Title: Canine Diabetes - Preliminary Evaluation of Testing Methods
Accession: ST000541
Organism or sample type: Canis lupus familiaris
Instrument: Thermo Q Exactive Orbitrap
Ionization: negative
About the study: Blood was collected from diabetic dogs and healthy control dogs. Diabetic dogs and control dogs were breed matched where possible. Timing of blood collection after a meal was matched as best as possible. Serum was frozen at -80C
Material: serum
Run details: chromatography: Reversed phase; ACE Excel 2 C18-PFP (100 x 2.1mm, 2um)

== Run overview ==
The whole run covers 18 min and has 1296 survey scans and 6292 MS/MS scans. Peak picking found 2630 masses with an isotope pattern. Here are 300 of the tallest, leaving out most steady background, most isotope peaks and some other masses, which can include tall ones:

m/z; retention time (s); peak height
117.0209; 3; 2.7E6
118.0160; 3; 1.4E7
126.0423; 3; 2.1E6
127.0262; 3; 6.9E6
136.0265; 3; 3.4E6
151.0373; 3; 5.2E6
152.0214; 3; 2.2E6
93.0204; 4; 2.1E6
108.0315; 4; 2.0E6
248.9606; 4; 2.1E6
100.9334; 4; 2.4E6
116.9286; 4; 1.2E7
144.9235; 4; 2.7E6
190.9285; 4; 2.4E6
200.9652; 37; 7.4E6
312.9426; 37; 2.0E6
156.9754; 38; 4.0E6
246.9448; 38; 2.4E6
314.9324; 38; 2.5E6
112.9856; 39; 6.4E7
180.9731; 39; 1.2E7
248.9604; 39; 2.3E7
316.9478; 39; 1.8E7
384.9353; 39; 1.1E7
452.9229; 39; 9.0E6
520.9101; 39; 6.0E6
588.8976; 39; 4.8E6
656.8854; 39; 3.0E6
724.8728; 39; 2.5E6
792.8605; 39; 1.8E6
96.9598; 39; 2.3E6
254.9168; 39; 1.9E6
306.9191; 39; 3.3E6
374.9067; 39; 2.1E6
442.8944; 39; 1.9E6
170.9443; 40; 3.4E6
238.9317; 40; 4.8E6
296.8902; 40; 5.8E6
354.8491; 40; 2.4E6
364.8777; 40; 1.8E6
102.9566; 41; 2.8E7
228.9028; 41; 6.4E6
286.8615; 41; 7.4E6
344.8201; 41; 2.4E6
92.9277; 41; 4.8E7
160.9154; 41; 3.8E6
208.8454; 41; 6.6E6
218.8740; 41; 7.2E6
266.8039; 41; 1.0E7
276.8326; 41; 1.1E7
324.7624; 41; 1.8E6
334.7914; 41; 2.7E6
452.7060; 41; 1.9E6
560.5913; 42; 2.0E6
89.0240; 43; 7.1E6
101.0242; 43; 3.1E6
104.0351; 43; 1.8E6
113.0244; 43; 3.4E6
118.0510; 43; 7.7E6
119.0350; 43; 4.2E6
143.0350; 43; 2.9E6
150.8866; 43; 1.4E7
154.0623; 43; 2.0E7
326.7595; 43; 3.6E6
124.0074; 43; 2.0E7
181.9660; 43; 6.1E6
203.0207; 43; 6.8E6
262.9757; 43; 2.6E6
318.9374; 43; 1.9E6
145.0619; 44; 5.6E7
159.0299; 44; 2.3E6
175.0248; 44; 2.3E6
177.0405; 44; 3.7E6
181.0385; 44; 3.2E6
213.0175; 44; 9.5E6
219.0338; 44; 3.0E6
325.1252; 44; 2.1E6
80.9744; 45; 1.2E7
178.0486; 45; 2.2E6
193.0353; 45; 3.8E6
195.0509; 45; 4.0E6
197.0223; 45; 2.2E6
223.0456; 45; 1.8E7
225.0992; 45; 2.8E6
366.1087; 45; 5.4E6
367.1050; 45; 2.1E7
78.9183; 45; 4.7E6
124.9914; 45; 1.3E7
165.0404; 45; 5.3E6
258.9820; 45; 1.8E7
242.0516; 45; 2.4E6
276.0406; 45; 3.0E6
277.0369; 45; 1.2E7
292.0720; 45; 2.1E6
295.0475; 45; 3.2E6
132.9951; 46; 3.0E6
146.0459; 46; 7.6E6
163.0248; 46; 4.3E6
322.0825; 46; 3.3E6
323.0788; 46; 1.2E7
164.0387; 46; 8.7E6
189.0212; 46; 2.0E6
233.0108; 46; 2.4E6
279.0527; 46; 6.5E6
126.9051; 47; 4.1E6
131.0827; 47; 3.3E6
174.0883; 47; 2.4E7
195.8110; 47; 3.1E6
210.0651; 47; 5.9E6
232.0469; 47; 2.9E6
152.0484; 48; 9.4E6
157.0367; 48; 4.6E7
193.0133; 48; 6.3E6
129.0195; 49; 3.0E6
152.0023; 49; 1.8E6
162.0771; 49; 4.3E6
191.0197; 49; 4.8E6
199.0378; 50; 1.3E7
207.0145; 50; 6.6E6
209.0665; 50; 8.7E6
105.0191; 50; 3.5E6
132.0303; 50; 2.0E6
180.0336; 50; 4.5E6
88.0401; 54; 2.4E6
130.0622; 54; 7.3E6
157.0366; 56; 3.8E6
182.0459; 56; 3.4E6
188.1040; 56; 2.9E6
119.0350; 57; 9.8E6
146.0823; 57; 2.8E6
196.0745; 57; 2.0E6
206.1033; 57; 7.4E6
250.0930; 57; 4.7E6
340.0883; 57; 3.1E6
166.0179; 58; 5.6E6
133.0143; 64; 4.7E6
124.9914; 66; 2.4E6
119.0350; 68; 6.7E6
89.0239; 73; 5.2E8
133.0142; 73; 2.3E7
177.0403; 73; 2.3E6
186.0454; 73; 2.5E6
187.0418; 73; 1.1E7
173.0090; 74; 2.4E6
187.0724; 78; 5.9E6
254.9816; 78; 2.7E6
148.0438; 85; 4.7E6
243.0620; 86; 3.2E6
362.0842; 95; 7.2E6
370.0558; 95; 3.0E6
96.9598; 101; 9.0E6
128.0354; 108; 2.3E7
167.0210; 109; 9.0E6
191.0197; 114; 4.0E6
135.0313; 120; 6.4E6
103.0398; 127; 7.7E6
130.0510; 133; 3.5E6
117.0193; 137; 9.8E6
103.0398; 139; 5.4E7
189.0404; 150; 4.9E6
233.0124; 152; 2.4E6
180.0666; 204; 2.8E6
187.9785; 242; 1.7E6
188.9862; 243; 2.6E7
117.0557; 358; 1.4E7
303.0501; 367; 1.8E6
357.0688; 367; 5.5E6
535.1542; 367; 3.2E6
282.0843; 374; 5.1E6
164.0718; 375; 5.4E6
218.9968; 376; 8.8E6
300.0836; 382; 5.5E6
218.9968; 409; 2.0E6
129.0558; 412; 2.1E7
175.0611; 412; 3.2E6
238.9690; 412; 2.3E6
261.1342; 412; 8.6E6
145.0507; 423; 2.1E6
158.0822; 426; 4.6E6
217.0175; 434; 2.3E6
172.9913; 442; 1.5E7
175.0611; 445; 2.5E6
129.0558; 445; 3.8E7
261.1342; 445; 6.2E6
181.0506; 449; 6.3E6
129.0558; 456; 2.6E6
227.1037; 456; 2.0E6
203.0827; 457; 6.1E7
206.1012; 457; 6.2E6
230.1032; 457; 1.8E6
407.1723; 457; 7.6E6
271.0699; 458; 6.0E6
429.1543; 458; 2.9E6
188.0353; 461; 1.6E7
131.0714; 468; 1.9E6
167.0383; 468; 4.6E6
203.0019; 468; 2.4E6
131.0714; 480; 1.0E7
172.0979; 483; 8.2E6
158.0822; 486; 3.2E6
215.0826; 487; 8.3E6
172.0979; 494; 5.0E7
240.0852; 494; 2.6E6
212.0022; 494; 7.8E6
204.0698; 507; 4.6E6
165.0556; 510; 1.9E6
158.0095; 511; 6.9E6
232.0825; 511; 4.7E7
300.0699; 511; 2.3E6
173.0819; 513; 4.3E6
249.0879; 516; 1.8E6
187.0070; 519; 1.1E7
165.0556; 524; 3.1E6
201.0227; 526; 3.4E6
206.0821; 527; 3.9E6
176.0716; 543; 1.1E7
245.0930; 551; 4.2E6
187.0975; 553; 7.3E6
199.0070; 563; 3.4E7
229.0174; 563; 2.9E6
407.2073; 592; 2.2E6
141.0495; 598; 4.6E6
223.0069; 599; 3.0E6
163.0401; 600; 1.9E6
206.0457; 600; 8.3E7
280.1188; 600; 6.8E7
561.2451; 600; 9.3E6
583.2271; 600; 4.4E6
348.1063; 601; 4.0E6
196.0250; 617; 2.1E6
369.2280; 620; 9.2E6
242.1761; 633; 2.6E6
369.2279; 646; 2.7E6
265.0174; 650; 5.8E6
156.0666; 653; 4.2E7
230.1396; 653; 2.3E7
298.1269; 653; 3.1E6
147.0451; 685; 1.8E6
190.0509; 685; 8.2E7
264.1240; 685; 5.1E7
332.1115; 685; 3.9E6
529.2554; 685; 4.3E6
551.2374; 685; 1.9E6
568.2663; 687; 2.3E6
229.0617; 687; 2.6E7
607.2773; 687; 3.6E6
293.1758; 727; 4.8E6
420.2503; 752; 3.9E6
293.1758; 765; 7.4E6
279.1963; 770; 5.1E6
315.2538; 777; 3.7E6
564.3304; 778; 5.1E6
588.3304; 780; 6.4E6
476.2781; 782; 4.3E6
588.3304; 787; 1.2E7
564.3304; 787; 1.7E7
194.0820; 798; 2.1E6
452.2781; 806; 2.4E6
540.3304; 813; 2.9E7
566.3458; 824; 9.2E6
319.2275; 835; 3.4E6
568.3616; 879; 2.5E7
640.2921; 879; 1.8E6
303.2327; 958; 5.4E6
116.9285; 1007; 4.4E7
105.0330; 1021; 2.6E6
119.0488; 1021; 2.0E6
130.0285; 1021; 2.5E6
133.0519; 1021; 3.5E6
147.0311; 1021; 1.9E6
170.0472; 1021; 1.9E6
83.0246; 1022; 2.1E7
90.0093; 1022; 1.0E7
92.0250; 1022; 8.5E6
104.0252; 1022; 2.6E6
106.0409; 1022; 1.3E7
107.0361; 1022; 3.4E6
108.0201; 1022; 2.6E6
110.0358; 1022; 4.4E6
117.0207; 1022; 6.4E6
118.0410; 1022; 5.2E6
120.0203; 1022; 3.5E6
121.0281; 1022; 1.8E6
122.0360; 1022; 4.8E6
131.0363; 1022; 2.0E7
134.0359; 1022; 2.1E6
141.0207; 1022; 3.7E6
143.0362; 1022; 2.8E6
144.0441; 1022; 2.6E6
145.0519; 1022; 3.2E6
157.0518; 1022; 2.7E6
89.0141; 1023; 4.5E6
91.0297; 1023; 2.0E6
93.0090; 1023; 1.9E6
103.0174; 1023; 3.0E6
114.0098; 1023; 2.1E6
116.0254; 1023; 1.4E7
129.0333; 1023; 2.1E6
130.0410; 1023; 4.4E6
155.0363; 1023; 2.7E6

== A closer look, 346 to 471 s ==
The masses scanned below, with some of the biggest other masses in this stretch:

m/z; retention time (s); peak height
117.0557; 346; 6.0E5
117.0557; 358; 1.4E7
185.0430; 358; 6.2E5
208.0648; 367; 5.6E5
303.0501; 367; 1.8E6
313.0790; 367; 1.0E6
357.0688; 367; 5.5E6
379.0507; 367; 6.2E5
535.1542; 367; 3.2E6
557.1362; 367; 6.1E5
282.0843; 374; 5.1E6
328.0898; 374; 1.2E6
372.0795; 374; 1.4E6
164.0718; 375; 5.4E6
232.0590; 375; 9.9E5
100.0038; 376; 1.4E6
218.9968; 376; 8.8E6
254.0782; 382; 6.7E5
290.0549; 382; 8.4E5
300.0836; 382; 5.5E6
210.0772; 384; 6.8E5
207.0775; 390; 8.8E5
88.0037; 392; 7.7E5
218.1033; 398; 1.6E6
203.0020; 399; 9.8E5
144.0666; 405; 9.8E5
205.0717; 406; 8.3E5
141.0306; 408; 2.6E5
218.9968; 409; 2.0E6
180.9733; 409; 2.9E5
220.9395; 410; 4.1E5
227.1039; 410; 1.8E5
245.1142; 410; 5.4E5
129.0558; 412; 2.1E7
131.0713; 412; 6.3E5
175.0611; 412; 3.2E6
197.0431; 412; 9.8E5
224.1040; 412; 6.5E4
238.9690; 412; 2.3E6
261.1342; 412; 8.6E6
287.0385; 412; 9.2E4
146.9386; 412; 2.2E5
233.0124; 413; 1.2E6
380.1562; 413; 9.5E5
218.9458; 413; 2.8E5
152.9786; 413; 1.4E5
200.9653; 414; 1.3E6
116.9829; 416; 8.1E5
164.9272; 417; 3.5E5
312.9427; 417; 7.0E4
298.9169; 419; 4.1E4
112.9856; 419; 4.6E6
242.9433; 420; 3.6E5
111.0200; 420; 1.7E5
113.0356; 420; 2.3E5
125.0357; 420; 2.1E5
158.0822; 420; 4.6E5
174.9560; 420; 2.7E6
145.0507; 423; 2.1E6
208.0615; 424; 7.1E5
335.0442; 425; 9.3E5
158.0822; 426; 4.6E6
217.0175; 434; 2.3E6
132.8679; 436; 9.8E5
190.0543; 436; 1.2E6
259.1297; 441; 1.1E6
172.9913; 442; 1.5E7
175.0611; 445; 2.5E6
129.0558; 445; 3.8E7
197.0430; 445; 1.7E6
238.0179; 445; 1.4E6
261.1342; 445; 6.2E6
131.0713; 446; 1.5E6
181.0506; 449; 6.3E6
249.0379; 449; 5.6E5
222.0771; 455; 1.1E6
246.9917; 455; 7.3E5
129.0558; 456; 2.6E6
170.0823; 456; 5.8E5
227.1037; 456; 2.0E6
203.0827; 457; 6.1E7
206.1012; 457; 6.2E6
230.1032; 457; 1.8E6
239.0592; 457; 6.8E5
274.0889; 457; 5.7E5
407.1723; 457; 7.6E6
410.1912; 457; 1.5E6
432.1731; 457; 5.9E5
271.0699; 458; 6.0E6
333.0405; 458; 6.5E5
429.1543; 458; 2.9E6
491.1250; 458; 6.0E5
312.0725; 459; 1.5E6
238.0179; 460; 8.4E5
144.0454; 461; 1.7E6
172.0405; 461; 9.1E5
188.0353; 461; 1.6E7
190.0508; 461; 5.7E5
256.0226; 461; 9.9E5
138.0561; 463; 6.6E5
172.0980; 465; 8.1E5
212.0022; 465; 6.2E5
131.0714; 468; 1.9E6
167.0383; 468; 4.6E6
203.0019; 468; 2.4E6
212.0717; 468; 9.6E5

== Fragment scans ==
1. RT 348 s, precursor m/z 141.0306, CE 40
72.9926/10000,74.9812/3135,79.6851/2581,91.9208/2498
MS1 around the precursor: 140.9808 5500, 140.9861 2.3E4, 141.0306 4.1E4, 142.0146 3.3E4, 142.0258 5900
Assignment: C5H5N2O3-; most likely C5H6N2O3 as [M-H]-. No structure assigned.
Peaks: m/z 72.9926 C2HO3-

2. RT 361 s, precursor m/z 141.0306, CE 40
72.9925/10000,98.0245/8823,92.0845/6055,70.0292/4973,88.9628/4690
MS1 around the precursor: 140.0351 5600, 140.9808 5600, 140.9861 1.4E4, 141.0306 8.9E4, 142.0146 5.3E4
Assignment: Ion formula C5H5N2O3-; adduct and structure open.
Peaks: m/z 98.0245 C4H4NO2-; m/z 72.9925 C2HO3-; m/z 70.0292 C3H4NO-

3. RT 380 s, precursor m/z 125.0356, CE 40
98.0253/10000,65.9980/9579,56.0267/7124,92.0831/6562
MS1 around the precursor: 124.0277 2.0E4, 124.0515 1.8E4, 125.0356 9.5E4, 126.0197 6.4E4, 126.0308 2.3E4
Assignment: C5H5N2O2-; most likely C5H6N2O2 as [M-H]-. No structure assigned.
Peaks: m/z 98.0253 C4H4NO2-; m/z 65.9980 C3NO-

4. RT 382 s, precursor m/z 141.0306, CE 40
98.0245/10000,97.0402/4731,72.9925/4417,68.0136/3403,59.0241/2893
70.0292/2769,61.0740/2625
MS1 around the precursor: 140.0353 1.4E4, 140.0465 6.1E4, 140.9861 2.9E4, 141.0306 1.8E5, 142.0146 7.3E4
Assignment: Ion formula C5H5N2O3-; adduct and structure open.
Peaks: m/z 98.0245 C4H4NO2-; m/z 97.0402 C4H5N2O-; m/z 72.9925 C2HO3-; m/z 70.0292 C3H4NO-; m/z 68.0136 C3H2NO-

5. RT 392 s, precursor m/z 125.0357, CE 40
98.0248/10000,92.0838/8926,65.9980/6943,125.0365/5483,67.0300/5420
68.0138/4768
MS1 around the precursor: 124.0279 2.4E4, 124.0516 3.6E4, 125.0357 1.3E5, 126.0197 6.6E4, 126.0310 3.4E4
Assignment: C5H5N2O2-; most likely C5H6N2O2 as [M-H]-. No structure assigned.
Peaks: m/z 125.0365 precursor; m/z 98.0248 C4H4NO2-; m/z 68.0138 C3H2NO-; m/z 67.0300 C3H3N2-; m/z 65.9980 C3NO-
Possible structures for C5H6N2O2 [M-H]- (probability): 1-hydroxy-5-methylpyrimidin-4-one, Cc1cn(O)cnc1=O (0.07); 2-hydroxy-3-methylpyrimidin-4-one, Cn1c(=O)cc[nH]c1=O (0.05); 5-methyl-1,3-diazabicyclo[3.1.0]hexane-2,4-dione, CC12CN1C(=O)NC2=O (0.04); other (0.84)

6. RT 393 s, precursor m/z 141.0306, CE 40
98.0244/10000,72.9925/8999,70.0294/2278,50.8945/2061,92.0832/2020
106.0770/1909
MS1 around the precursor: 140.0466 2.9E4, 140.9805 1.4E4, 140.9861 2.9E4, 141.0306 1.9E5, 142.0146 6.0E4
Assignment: Ion formula C5H5N2O3-; adduct and structure open.
Peaks: m/z 98.0244 C4H4NO2-; m/z 72.9925 C2HO3-; m/z 70.0294 C3H4NO-

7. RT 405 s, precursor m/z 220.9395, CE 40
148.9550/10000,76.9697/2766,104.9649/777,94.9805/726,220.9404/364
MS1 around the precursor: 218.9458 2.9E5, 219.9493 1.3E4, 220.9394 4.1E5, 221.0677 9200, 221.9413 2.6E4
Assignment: Reads as inorganic or metal-containing ion.

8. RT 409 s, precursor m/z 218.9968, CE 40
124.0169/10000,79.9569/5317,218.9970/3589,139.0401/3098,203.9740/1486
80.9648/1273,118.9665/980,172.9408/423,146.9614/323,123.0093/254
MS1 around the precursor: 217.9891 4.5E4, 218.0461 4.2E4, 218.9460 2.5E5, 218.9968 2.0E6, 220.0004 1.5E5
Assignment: C7H7O6S-; most likely C7H8O6S as [M-H]-. No structure assigned. Likely class: Organic sulfuric acids and derivatives.
Peaks: m/z 218.9970 precursor; m/z 203.9740 C6H4O6S-•; m/z 139.0401 C7H7O3-; m/z 124.0169 C6H4O3-•; m/z 80.9648 HO3S-
Possible structures for C7H8O6S [M-H]- (probability): COc1cc(OS(=O)(=O)O)ccc1O (in silico) (0.13); (4-hydroxy-2-methoxyphenyl) hydrogen sulfate, COc1cc(O)ccc1OS(=O)(=O)O (0.09); 2-methylpyrogallol sulfate, COc1c(O)cccc1OS(=O)(=O)O (0.06); other (0.72)

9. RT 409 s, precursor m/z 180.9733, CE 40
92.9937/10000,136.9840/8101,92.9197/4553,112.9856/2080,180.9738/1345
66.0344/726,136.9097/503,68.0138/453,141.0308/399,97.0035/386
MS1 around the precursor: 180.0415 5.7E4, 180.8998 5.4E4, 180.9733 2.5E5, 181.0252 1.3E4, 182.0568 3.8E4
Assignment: Reads as inorganic or metal-containing ion.

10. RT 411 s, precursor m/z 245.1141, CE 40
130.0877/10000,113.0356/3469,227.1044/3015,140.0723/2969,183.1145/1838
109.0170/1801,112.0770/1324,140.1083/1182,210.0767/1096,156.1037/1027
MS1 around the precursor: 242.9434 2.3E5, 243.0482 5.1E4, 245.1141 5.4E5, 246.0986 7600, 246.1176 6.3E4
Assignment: C10H17N2O5-; most likely C10H18N2O5 as [M-H]-. No structure assigned. Likely class: Carboxylic acids and derivatives.
Peaks: m/z 227.1044 C10H15N2O4-; m/z 210.0767 C10H12NO4-; m/z 183.1145 C9H15N2O2-; m/z 156.1037 C8H14NO2-; m/z 140.1083 C8H14NO-; m/z 140.0723 C7H10NO2-; m/z 130.0877 C6H12NO2-; m/z 113.0356 C4H5N2O2-; m/z 112.0770 C6H10NO-; m/z 109.0170 C5H3NO2-•
Possible structures for C10H18N2O5 [M-H]- (probability): aspartylleucine, CC(C)CC(NC(=O)C(N)CC(=O)O)C(=O)O (0.16); Asp-Ile, CCC(C)C(NC(=O)C(N)CC(=O)O)C(=O)O (0.14); other (0.70)

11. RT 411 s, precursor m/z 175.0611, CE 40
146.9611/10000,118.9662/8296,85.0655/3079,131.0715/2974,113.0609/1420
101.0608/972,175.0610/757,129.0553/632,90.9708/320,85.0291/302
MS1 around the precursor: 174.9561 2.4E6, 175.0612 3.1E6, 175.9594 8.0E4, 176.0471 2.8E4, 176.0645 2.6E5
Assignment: Ion formula C7H11O5-; adduct and structure open. Much of the strong signal is not assigned to this ion.

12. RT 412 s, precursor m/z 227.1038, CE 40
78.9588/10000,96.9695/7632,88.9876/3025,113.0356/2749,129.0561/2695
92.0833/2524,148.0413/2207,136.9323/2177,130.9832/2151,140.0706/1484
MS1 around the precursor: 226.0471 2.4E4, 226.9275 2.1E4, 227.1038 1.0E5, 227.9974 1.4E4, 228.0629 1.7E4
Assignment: Elutes with scan 10, whose fragments include this mass, so it may be a piece broken off in the ion source. Without that clue: Ion formula C10H15N2O4-; adduct and structure open. Another ion of the same compound would help confirm this. Much of the strong signal is not assigned to this ion.

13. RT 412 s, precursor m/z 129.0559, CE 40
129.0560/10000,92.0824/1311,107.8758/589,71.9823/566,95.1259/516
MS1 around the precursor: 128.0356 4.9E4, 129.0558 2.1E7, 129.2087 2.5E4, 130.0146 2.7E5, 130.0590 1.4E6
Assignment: Elutes with scan 11, and the two masses fit one molecule, C6H10O3, as [M+HCOO]- there and [M-H]- here. That would make the ion C6H9O3-.

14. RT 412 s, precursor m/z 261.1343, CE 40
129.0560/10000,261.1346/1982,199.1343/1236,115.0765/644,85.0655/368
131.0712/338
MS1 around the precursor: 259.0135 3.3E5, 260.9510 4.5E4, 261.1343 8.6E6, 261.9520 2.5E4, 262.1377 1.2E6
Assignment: C12H21O6-; most likely C12H22O6 as [M-H]-. No structure assigned. Likely class: Fatty Acyls.
Peaks: m/z 261.1346 precursor; m/z 199.1343 C11H19O3-; m/z 129.0560 C6H9O3-; m/z 115.0765 C6H11O2-
Possible structures for C12H22O6 [M-H]- (probability): 2,3-dihydroxy-2,3-bis(2-methylpropyl)butanedioic acid, CC(C)CC(O)(C(=O)O)C(O)(CC(C)C)C(=O)O (0.11); 2,3-dibutyl-2,3-dihydroxybutanedioic acid, CCCCC(O)(C(=O)O)C(O)(CCCC)C(=O)O (0.11); 2,3-di(butan-2-yl)-2,3-dihydroxybutanedioic acid, CCC(C)C(O)(C(=O)O)C(O)(C(=O)O)C(C)CC (0.04); other (0.74)

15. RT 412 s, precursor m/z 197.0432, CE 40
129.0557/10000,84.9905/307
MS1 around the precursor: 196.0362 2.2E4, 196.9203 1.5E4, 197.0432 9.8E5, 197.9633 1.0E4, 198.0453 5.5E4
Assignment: Comes out with scan 11, and the two masses fit one molecule, C6H10O3, as [M+HCOO]- there and [M-H+HCOONa]- here. So this ion is probably C7H10NaO5-.
Peaks: m/z 129.0557 C6H9O3-

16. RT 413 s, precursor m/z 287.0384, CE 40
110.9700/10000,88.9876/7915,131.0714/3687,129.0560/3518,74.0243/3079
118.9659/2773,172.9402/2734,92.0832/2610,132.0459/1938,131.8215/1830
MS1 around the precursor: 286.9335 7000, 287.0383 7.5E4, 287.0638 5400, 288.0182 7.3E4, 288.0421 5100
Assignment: Reads as inorganic or metal-containing ion.

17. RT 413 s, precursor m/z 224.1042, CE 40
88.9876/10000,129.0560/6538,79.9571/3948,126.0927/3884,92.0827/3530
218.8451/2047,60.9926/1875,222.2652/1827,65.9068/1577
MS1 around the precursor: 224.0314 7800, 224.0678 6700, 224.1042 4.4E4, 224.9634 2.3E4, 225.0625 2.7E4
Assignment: Not annotated.

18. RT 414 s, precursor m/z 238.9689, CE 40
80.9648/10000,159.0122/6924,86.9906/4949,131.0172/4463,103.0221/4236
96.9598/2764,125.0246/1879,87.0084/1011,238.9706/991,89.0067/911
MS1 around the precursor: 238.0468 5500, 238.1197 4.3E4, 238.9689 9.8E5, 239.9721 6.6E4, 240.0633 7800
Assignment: C6H7O6S2-; most likely C6H8O6S2 as [M-H]-. No structure assigned.
Peaks: m/z 238.9706 precursor; m/z 159.0122 C6H7O3S-; m/z 131.0172 C5H7O2S-; m/z 125.0246 C6H5O3-; m/z 103.0221 C4H7OS-; m/z 96.9598 HO4S-; m/z 89.0067 C3H5OS-; m/z 87.0084 C3H3O3-; m/z 86.9906 C3H3OS-; m/z 80.9648 HO3S-

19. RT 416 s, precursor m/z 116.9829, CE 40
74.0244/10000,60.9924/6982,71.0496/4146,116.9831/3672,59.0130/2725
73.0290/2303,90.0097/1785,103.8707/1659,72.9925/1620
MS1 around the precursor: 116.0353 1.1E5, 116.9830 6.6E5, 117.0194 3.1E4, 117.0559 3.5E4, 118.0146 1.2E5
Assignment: C3HO5-; most likely C3H2O5 as [M-H]-. No structure assigned. Much of the strong signal is not assigned to this ion.

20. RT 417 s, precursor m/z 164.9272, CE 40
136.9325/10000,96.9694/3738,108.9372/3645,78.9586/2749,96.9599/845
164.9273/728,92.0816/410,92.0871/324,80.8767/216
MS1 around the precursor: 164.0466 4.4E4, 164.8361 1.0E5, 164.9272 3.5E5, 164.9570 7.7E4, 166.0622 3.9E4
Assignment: Reads as inorganic or metal-containing ion.

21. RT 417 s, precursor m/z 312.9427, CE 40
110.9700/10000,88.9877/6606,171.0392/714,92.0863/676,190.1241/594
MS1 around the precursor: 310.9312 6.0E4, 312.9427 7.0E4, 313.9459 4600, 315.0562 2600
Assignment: Reads as inorganic or metal-containing ion. This scan alone may not settle the call.

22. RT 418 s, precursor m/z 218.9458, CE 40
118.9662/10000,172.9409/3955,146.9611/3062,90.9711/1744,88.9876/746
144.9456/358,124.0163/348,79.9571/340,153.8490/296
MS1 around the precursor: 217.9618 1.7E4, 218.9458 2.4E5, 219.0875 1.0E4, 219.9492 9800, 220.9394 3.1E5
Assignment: Reads as inorganic or metal-containing ion.

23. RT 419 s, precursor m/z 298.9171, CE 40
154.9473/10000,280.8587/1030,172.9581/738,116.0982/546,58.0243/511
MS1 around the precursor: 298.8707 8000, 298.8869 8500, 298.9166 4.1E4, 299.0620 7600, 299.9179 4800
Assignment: Reads as inorganic or metal-containing ion.

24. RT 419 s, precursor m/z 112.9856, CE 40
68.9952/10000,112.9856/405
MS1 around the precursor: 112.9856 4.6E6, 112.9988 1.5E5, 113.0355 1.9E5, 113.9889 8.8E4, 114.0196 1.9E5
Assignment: [M-H]- of C2HF3O2, probably Trifluoroacetic acid, O=C(O)C(F)(F)F. Likely class: Carboxylic acids and derivatives.
Peaks: m/z 112.9856 precursor; m/z 68.9952 CF3-
Possible structures for C2HF3O2 [M-H]- (probability): Trifluoroacetic acid, O=C(O)C(F)(F)F (0.81); other (0.19)

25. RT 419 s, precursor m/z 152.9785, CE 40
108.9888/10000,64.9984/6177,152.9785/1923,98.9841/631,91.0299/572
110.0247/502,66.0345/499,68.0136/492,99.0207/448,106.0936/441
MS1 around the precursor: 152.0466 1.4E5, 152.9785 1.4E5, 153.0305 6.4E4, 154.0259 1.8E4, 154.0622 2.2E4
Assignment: Reads as inorganic or metal-containing ion. This scan alone may not settle the call.

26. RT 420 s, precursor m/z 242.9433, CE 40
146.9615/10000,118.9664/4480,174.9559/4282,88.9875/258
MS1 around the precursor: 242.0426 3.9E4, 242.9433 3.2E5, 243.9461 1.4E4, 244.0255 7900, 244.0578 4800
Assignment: Reads as inorganic or metal-containing ion.

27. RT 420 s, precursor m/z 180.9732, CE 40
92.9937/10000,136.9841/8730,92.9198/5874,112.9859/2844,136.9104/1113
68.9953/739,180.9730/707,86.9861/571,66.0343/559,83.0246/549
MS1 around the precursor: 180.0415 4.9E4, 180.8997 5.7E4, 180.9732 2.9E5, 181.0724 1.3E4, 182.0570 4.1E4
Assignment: Reads as inorganic or metal-containing ion.

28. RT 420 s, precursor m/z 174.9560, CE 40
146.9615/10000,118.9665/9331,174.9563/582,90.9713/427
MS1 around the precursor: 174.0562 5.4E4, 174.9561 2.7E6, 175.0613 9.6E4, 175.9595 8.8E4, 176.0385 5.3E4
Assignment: Probably not a sample metabolite as such: calcium adduct ion, CaC3H3O6-.

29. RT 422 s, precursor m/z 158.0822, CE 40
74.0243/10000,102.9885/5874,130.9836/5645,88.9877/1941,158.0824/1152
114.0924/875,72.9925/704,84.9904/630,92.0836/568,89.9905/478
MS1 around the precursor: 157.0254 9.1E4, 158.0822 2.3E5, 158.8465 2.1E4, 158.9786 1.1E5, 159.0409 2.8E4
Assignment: C7H12NO3-; most likely C7H13NO3 as [M-H]-. No structure assigned. Much of the strong signal is not assigned to this ion.

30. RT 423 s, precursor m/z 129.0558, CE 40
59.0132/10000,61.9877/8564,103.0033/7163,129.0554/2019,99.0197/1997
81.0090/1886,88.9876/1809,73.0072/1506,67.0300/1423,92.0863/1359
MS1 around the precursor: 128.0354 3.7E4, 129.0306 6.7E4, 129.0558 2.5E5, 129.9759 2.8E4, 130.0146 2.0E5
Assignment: Appears at about the same time as scan 11, and the two masses fit one molecule, C6H10O3, as [M+HCOO]- there and [M-H]- here. The ion is then C6H9O3-.

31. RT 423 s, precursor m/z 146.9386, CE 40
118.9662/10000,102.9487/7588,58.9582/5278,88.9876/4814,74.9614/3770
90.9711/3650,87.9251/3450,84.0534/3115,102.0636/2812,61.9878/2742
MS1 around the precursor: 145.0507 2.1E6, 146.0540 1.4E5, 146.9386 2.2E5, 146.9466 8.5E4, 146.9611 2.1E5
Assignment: Reads as inorganic or metal-containing ion. The spectrum may be mixed.

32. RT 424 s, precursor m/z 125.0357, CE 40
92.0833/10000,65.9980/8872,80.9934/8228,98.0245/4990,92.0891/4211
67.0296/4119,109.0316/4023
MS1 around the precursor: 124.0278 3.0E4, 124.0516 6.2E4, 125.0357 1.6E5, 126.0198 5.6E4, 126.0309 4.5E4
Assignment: C5H5N2O2-; most likely C5H6N2O2 as [M-H]-. No structure assigned. Much of the strong signal is not assigned to this ion.

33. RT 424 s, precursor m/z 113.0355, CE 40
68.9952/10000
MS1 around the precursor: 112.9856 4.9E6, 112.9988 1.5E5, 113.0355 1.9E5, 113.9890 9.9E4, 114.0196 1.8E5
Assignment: C4H5N2O2-; most likely C4H6N2O2 as [M-H]-. No structure assigned. Much of the strong signal is not assigned to this ion. The spectrum may be mixed.

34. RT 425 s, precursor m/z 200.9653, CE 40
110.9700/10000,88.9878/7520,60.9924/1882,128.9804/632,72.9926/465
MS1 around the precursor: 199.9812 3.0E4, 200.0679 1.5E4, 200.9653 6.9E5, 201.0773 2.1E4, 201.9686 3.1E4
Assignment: Reads as inorganic or metal-containing ion.

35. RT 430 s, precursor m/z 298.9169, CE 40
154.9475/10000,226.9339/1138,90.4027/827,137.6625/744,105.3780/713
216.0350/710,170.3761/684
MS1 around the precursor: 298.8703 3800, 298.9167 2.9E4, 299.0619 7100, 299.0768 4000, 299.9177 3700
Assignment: Reads as inorganic or metal-containing ion.

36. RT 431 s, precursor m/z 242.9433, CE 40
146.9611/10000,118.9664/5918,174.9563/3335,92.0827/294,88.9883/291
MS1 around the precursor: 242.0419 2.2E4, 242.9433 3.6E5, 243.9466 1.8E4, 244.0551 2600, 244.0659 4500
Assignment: Reads as inorganic or metal-containing ion. This scan alone may not settle the call.

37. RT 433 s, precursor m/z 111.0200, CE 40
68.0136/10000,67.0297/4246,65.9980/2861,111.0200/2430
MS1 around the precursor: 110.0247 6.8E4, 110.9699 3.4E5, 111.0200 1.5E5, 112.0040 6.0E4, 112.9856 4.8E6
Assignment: Ion formula C4H3N2O2-; adduct and structure open.
Peaks: m/z 111.0200 precursor; m/z 68.0136 C3H2NO-; m/z 67.0297 C3H3N2-; m/z 65.9980 C3NO-

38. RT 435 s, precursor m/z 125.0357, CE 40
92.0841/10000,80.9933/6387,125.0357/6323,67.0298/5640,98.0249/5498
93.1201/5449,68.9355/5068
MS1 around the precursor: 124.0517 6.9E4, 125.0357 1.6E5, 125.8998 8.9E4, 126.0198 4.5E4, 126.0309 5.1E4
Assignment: Ion formula probably C5H5N2O2-. Much of the strong signal is not assigned to this ion.

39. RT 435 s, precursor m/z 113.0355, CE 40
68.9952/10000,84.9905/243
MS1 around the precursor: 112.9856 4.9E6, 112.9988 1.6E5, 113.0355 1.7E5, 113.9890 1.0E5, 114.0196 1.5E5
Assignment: C4H5N2O2-; most likely C4H6N2O2 as [M-H]-. No structure assigned. Much of the strong signal is not assigned to this ion. The spectrum may be mixed.

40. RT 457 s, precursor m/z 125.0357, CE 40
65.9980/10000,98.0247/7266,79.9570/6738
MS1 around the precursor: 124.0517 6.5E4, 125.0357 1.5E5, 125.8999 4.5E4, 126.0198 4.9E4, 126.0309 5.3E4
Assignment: C5H5N2O2-; most likely C5H6N2O2 as [M-H]-. No structure assigned.
Peaks: m/z 98.0247 C4H4NO2-; m/z 65.9980 C3NO-

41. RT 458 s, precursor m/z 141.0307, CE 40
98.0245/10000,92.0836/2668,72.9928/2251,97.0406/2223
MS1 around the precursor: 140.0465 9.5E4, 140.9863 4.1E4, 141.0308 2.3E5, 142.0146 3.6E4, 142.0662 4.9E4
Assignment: Ion formula C5H5N2O3-; adduct and structure open.
Peaks: m/z 98.0245 C4H4NO2-; m/z 97.0406 C4H5N2O-; m/z 72.9928 C2HO3-

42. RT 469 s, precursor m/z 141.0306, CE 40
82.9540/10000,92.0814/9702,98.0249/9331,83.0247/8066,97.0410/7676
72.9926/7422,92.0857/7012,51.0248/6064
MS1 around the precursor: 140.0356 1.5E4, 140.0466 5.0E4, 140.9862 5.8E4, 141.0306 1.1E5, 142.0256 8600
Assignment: Ion formula probably C5H5N2O3-.
Peaks: m/z 98.0249 C4H4NO2-; m/z 97.0410 C4H5N2O-; m/z 83.0247 C3H3N2O-; m/z 72.9926 C2HO3-; m/z 51.0248 C4H3-

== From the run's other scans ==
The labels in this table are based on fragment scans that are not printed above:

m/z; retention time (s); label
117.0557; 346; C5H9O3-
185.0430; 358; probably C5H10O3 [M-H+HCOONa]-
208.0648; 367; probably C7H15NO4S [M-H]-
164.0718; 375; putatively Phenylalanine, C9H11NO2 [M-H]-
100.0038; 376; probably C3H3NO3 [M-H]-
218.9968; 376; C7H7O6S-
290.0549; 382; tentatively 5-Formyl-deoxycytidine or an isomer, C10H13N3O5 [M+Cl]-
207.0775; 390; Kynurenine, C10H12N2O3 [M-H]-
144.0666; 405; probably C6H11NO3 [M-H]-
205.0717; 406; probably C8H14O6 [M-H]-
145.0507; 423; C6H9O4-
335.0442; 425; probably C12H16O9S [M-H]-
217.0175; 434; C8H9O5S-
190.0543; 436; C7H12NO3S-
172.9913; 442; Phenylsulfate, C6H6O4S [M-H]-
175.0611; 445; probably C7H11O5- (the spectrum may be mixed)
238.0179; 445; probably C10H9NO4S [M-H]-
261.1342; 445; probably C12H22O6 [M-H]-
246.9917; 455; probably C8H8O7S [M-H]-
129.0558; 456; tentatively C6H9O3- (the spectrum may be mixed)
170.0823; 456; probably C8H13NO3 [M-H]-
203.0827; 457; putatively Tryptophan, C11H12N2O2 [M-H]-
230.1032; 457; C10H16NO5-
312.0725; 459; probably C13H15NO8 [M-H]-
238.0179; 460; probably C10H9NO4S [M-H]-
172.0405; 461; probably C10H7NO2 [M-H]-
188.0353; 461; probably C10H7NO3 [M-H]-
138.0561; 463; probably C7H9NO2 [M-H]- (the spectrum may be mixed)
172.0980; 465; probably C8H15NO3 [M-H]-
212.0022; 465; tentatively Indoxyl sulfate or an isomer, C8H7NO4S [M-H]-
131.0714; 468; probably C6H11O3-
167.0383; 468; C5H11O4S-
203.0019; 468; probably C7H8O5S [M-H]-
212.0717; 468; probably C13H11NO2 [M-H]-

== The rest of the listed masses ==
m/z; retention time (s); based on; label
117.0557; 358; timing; probably [M-H]- of the molecule that gives 185.0430 (C5H10O3)
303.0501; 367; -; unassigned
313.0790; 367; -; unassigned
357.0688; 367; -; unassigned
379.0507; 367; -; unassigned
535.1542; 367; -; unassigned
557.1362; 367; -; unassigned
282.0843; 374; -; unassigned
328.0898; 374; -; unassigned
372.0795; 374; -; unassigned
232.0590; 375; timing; probably [M-H+HCOONa]- of the molecule that gives 164.0718 (putatively Phenylalanine)
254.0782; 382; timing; probably [M-H]- of the molecule that gives 290.0549 (tentatively 5-Formyl-deoxycytidine or an isomer)
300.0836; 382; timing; probably [M+HCOO]- of the molecule that gives 290.0549 (tentatively 5-Formyl-deoxycytidine or an isomer)
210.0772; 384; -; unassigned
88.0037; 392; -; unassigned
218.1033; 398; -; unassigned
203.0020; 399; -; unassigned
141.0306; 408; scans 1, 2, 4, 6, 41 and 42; probably C5H6N2O3 [M-H]-
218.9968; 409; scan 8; probably C7H8O6S [M-H]-
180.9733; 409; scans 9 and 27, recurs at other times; probably an inorganic or metal-containing ion (perhaps background, or a peak's tail)
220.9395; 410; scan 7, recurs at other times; probably an inorganic or metal-containing ion (perhaps background, or a peak's tail)
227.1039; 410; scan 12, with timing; C10H15N2O4-, probably an in-source fragment of the molecule that gives 245.1142 (C10H18N2O5)
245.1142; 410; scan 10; probably C10H18N2O5 [M-H]-
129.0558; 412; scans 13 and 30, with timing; probably [M-H]- of the molecule that gives 175.0611 (C6H10O3)
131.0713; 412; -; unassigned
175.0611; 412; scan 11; probably C7H11O5- (the spectrum may be mixed), which with 129.0558 and 197.0431 fits [M+HCOO]- of C6H10O3
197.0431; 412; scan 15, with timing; probably [M-H+HCOONa]- of the molecule that gives 175.0611 (C6H10O3)
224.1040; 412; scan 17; unassigned
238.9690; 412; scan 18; probably C6H8O6S2 [M-H]-
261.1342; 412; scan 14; probably C12H22O6 [M-H]-
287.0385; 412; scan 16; probably an inorganic or metal-containing ion
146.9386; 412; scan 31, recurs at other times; probably an inorganic or metal-containing ion (perhaps background, or a peak's tail)
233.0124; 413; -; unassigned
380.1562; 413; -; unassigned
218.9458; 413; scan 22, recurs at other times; probably an inorganic or metal-containing ion (perhaps background, or a peak's tail)
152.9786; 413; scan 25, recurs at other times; probably an inorganic or metal-containing ion (perhaps background, or a peak's tail)
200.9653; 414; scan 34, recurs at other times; probably an inorganic or metal-containing ion (perhaps background, or a peak's tail)
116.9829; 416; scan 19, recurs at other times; probably C3H2O5 [M-H]- (the spectrum may be mixed) (perhaps background, or a peak's tail)
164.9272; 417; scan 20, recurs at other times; probably an inorganic or metal-containing ion (perhaps background, or a peak's tail)
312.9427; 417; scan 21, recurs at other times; probably an inorganic or metal-containing ion (perhaps background, or a peak's tail)
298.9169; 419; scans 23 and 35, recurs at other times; probably an inorganic or metal-containing ion (perhaps background, or a peak's tail)
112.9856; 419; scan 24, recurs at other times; likely Trifluoroacetic acid, C2HF3O2 [M-H]-, usually a lab contaminant (perhaps background, or a peak's tail)
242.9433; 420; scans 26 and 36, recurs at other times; probably an inorganic or metal-containing ion (perhaps background, or a peak's tail)
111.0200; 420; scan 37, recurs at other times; C4H3N2O2- (perhaps background, or a peak's tail)
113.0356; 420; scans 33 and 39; probably C4H6N2O2 [M-H]- (the spectrum may be mixed)
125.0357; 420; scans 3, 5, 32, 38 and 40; probably C5H6N2O2 [M-H]-
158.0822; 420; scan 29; probably C7H13NO3 [M-H]- (the spectrum may be mixed)
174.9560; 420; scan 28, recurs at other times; probably a calcium adduct ion (perhaps background, or a peak's tail)
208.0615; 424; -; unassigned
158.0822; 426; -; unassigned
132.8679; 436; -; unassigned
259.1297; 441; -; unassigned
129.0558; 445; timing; probably [M-H]- of the molecule that gives 175.0611 (C6H10O3)
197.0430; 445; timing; probably [M-H+HCOONa]- of the molecule that gives 175.0611 (C6H10O3)
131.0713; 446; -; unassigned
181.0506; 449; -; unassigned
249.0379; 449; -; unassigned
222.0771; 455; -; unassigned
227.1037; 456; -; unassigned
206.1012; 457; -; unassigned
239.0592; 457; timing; probably [M+Cl]- of the molecule that gives 203.0827 (putatively Tryptophan)
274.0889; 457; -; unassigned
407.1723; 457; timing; probably [2M-H]- of the molecule that gives 203.0827 (putatively Tryptophan)
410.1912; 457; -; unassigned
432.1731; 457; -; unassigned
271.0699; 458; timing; probably [M-H+HCOONa]- of the molecule that gives 203.0827 (putatively Tryptophan)
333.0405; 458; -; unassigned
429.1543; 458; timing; probably [2M+Na-2H]- of the molecule that gives 203.0827 (putatively Tryptophan)
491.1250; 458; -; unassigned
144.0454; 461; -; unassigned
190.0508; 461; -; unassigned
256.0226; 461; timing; probably [M-H+HCOONa]- of the molecule that gives 188.0353 (C10H7NO3)

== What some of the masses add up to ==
- At 358 s, 2 masses probably come from one molecule, C5H10O3: 185.0430 [M-H+HCOONa]- and 117.0557 [M-H]-.
- At 375 s, 2 masses probably come from one molecule, putatively Phenylalanine (C9H11NO2): 164.0718 [M-H]- and 232.0590 [M-H+HCOONa]-.
- At 382 s, 3 masses probably come from one molecule, tentatively 5-Formyl-deoxycytidine or an isomer (C10H13N3O5): 290.0549 [M+Cl]-, 254.0782 [M-H]- and 300.0836 [M+HCOO]-.
- At 410 s, 2 masses probably come from one molecule, C10H18N2O5: 245.1142 [M-H]- and 227.1039 fragment.
- At 412 s, 3 masses probably come from one molecule, C6H10O3: 175.0611 [M+HCOO]-, 129.0558 [M-H]- and 197.0431 [M-H+HCOONa]-.
- At 445 s, 3 masses probably come from one molecule, C6H10O3: 175.0611 [M+HCOO]-, 129.0558 [M-H]- and 197.0430 [M-H+HCOONa]-.
- At 457 s, 5 masses probably come from one molecule, putatively Tryptophan (C11H12N2O2): 203.0827 [M-H]-, 239.0592 [M+Cl]-, 271.0699 [M-H+HCOONa]-, 407.1723 [2M-H]- and 429.1543 [2M+Na-2H]-.
- At 461 s, 2 masses probably come from one molecule, C10H7NO3: 188.0353 [M-H]- and 256.0226 [M-H+HCOONa]-.